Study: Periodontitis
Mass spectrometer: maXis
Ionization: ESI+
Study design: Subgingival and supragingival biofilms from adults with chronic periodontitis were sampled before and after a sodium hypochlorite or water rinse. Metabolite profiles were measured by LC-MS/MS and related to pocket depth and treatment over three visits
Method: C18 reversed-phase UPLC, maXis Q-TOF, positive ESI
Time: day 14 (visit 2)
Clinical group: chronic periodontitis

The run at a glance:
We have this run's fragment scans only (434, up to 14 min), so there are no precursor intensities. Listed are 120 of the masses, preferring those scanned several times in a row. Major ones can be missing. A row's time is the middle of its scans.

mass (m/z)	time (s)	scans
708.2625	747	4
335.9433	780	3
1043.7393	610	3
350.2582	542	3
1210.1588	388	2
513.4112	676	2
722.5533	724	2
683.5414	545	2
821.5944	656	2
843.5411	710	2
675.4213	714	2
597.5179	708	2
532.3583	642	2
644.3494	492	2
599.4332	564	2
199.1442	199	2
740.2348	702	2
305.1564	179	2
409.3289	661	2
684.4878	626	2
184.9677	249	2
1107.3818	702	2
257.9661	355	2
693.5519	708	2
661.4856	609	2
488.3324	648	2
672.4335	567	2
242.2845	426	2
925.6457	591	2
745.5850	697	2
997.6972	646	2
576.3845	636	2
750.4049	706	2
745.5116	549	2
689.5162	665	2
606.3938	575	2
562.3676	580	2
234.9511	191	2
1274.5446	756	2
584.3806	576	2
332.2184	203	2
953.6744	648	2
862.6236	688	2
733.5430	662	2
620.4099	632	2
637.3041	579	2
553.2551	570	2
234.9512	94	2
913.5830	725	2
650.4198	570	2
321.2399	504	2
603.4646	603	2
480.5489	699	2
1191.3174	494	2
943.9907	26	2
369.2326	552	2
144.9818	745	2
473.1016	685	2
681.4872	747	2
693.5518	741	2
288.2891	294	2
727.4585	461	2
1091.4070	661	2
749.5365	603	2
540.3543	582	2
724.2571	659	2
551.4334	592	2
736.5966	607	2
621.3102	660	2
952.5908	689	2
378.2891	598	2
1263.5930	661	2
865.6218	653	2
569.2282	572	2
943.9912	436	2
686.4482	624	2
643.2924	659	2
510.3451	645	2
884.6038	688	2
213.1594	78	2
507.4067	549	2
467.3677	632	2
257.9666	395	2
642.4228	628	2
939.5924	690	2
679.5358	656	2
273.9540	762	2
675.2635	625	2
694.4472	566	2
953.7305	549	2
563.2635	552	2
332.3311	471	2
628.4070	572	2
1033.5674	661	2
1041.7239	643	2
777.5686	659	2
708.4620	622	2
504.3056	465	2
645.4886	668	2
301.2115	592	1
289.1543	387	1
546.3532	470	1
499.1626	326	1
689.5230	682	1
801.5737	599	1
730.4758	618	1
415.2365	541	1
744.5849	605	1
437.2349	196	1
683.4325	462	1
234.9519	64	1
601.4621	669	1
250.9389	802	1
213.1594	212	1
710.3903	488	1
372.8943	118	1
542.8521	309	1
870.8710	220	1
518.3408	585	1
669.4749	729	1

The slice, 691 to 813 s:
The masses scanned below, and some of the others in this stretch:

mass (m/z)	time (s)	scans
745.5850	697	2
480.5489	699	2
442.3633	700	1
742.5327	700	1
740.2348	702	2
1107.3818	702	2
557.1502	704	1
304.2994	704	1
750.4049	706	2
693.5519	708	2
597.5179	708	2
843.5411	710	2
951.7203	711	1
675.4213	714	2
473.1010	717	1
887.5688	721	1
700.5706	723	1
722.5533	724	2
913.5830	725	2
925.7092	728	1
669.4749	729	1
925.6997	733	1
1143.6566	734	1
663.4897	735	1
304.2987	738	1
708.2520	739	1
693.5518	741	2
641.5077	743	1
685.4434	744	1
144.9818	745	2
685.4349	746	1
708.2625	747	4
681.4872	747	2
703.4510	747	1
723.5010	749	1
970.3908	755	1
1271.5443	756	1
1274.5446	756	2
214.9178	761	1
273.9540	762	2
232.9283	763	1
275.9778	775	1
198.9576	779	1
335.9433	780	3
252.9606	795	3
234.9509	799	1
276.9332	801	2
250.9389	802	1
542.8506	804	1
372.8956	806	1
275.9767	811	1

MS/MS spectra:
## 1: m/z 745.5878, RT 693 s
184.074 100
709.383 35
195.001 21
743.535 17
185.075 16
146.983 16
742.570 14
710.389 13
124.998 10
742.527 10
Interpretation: Tentative composition C41H82N2O7P+.
Peaks: m/z 124.998 C4HN2O3+; m/z 146.983 C4H4O4P+

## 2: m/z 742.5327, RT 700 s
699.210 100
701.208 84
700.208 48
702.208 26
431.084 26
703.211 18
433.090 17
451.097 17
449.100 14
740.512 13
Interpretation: Tentative composition C41H77NO8P+. A better scan would help confirm this. Much of the strong signal is not assigned to this ion.

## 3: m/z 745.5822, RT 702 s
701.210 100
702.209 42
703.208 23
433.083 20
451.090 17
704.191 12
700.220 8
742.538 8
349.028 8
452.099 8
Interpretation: Tentative composition C41H82N2O7P+. A better scan would help confirm this. Much of the strong signal is not assigned to this ion.

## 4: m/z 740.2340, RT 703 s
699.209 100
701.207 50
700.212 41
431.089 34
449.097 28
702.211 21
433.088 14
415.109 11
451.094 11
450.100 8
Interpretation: Candidate ion formulas, none certain: C40H38NO13+ 0.23.

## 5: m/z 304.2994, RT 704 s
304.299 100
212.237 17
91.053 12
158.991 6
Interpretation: The ion is C21H38N+. Likely class: Benzene and substituted derivatives.
Peaks: m/z 91.053 C7H7+; m/z 212.237 C14H30N+ loss of C7H8; m/z 304.299 C21H38N+ (precursor)

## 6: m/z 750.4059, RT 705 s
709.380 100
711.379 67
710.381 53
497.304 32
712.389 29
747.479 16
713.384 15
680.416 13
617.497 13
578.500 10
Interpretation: Candidate ion formulas, none certain: C39H60NO13+ 0.21.

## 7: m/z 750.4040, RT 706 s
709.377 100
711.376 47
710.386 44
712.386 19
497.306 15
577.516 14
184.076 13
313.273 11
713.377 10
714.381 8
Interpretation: Candidate ion formulas, none certain: C46H56NO8+ 0.13.

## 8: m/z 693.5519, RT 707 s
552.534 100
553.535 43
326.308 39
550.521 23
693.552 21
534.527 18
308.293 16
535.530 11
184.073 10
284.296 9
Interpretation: The ion is C37H78N2O7P+. Likely class: Organic phosphoric acids and derivatives.
Peaks: m/z 184.073 C5H15NO4P+; m/z 284.296 C18H38NO+; m/z 308.293 C20H38NO+; m/z 326.308 C20H40NO2+; m/z 534.527 C35H68NO2+; m/z 550.521 C35H68NO3+; m/z 552.534 C35H70NO3+; m/z 693.552 C37H78N2O7P+ (precursor)

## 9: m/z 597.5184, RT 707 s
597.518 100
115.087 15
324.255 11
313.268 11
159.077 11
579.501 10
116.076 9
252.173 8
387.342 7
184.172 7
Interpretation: Ion C35H69N2O5+, likely [M+H]+ of C35H68N2O5; structure open. Likely class: Carboxylic acids and derivatives. A better scan would help confirm this.
Possible structures for C35H68N2O5 [M+H]+ (probability): 15% CCCCCCCCCCCCCCCC(=O)OC(CCCCCCCCCCC)CC(=O)NC(CCCN)C(=O)O (in silico); 3% CCCCCCCCCCCCCCCC(=O)OC(CCCCCC)CCCCCCC(=O)NC(CCCN)C(=O)O; 3% CCCCCCCCCCCCCCCC(=O)NCCCC(NC(=O)CC(O)CCCCCCCCCCC)C(=O)O (in silico); 79% not listed
Peaks: m/z 115.087 C5H11N2O+; m/z 159.077 C6H11N2O3+; m/z 184.172 C11H22NO+; m/z 324.255 C19H34NO3+; m/z 597.518 C35H69N2O5+ (precursor)

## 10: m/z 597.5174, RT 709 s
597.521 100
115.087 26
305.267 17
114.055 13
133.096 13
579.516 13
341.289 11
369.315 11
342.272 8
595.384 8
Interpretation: Tentative composition C35H69N2O5+. A better scan would help confirm this.
Possible structures for C35H68N2O5 [M+H]+ (probability): 10% CCCCCCCCCCCCCCCC(=O)OC(CCCCCCCCCCC)CC(=O)NC(CCCN)C(=O)O (in silico); 90% not listed
Peaks: m/z 114.055 C5H8NO2+; m/z 115.087 C5H11N2O+; m/z 133.096 C5H13N2O2+; m/z 305.267 C17H37O4+; m/z 369.315 C21H41N2O3+; m/z 579.516 C35H67N2O4+ loss of H2O; m/z 597.521 C35H69N2O5+ (precursor)

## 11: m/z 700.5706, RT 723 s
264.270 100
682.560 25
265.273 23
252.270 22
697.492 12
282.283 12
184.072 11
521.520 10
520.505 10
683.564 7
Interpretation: hexosylceramide; HexCer 18:1;O2/16:0; C40H77NO8; [M+H]+. Double-bond positions are not determined.
Peaks: m/z 252.270 C17H34N+; m/z 264.270 C18H34N+; m/z 282.283 C18H36NO+; m/z 520.505 C34H66NO2+; m/z 682.560 C40H76NO7+ loss of H2O

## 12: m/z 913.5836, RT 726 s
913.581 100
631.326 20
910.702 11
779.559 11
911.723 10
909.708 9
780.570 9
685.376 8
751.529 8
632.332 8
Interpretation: Losses from the precursor: C6H10O5 to 751.529.

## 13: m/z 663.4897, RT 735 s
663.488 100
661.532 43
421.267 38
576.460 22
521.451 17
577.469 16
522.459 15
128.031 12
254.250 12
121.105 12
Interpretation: The ion is C36H68N2NaO7+. Likely class: Carboxylic acids and derivatives. A better scan would help confirm this.
Peaks: m/z 128.031 C3H7NNaO3+; m/z 254.250 C16H32NO+; m/z 421.267 C21H38N2NaO5+; m/z 663.488 C36H68N2NaO7+ (precursor)

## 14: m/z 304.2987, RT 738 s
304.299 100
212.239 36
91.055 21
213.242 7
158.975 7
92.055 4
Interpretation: Benzododecinium, CCCCCCCCCCCC[N+](C)(C)Cc1ccccc1 or a close isomer (C21H38N, [M]+). Likely class: Benzene and substituted derivatives.
Peaks: m/z 91.055 C7H7+; m/z 212.239 C14H30N+ loss of C7H8; m/z 304.299 C21H38N+ (precursor)

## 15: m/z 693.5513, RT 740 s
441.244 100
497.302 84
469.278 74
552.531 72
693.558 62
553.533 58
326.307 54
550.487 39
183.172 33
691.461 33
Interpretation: Tentative composition C37H78N2O7P+. A better scan would help confirm this.

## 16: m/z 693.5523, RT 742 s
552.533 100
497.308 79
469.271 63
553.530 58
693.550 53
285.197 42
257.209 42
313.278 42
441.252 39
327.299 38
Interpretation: Probably PE-Cer 35:0;O3, C37H77N2O7P, as [M+H]+. A better scan would help confirm this.
Peaks: m/z 257.209 C15H29O3+; m/z 327.299 C19H39N2O2+; m/z 552.533 C35H70NO3+; m/z 553.530 C34H69N2O3+; m/z 693.550 C37H78N2O7P+ (precursor)

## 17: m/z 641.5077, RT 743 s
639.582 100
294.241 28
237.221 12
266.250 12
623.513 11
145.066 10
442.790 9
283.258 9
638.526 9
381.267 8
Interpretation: The ion is C36H69N2O7+. Another ion of the same compound would help confirm this.

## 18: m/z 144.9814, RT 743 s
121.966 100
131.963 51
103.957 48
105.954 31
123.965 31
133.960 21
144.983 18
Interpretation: Reads as inorganic or metal-containing ion.

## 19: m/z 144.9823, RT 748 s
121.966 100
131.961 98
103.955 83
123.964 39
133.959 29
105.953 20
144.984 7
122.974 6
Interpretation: Reads as inorganic or metal-containing ion.

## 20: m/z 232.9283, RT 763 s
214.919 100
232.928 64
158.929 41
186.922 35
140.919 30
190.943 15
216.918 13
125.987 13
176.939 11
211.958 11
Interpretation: Reads as inorganic or metal-containing ion. A better scan would help confirm this.

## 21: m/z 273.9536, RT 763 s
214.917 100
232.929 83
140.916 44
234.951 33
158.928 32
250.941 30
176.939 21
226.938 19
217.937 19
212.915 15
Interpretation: Reads as inorganic or metal-containing ion. A better scan would help confirm this.

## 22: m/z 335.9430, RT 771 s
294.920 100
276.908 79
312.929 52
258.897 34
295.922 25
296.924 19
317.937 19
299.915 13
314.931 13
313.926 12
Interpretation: Reads as inorganic or metal-containing ion.

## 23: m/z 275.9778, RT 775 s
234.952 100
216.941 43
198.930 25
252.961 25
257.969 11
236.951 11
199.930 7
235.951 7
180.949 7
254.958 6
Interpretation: Reads as inorganic or metal-containing ion.

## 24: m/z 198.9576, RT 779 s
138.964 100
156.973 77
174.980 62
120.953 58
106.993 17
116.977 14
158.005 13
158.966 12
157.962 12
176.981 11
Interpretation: Reads as inorganic or metal-containing ion.

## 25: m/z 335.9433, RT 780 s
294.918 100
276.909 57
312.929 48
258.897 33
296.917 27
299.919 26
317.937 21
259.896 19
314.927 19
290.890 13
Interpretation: Reads as inorganic or metal-containing ion.

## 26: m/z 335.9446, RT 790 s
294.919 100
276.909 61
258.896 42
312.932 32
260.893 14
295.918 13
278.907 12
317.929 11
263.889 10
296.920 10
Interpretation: Reads as inorganic or metal-containing ion.

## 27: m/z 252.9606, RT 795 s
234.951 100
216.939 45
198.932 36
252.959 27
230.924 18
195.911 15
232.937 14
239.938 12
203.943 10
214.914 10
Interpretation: Reads as inorganic or metal-containing ion. A better scan would help confirm this.

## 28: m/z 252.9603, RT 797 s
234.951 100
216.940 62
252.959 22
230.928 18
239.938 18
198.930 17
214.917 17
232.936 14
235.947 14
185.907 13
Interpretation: Reads as inorganic or metal-containing ion. A better scan would help confirm this.

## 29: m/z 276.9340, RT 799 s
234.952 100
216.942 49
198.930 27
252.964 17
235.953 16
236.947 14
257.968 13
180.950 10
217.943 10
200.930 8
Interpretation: Reads as inorganic or metal-containing ion.

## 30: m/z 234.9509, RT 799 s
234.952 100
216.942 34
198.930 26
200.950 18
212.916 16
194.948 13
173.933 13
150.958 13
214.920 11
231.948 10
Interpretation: Losses from the precursor: H2O to 216.942, 2 H2O to 198.930.

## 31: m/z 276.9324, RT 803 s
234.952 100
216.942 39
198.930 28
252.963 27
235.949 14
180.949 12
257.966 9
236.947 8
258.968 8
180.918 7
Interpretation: Reads as inorganic or metal-containing ion.

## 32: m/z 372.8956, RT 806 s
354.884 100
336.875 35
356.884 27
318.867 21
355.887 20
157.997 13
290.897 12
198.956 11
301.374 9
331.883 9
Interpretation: Losses from the precursor: H2O to 354.884, 2 H2O to 336.875, 3 H2O to 318.867.

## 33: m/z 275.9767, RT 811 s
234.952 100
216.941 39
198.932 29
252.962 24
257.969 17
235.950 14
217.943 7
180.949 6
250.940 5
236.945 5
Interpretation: Reads as inorganic or metal-containing ion.

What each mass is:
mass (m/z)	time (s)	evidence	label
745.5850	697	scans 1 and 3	tentatively C41H82N2O7P+
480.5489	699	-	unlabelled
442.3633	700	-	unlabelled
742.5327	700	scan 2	tentatively C41H77NO8P+ (the spectrum may be mixed)
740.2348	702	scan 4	unlabelled
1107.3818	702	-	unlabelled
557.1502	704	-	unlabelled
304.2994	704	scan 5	C21H38N+
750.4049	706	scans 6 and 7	unlabelled
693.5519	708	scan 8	C37H78N2O7P+
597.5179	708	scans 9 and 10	probably C35H68N2O5 [M+H]+
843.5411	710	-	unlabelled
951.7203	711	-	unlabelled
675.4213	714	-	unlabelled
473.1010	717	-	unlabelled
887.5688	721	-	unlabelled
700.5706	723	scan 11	HexCer 18:1;O2/16:0, C40H77NO8 [M+H]+
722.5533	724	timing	probably [M+Na]+ of the molecule that gives 700.5706 (HexCer 18:1;O2/16:0)
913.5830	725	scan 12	unlabelled
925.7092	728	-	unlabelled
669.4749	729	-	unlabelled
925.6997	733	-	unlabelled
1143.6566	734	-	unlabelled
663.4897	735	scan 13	probably C36H68N2NaO7+
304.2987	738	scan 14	Benzododecinium or an isomer, C21H38N [M]+, usually a lab contaminant
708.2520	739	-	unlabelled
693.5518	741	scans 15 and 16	likely PE-Cer 35:0;O3, C37H77N2O7P [M+H]+
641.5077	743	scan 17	probably C36H69N2O7+
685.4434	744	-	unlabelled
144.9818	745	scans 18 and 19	probably an inorganic or metal-containing ion
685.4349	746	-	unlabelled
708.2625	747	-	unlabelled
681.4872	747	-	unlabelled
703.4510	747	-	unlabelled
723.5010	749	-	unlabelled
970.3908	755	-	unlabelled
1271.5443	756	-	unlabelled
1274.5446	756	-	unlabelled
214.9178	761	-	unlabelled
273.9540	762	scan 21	probably an inorganic or metal-containing ion
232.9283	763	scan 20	probably an inorganic or metal-containing ion
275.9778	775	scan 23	probably an inorganic or metal-containing ion
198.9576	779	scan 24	probably an inorganic or metal-containing ion
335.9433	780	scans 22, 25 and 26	probably an inorganic or metal-containing ion
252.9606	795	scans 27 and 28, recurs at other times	probably an inorganic or metal-containing ion (perhaps background, or a peak's tail)
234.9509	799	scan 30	unlabelled
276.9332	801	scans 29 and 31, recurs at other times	probably an inorganic or metal-containing ion (perhaps background, or a peak's tail)
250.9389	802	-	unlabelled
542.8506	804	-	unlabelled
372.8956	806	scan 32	unlabelled
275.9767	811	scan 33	probably an inorganic or metal-containing ion

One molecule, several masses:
- At 723 s, 2 masses probably come from one molecule, HexCer 18:1;O2/16:0 (C40H77NO8): 700.5706 [M+H]+ and 722.5533 [M+Na]+.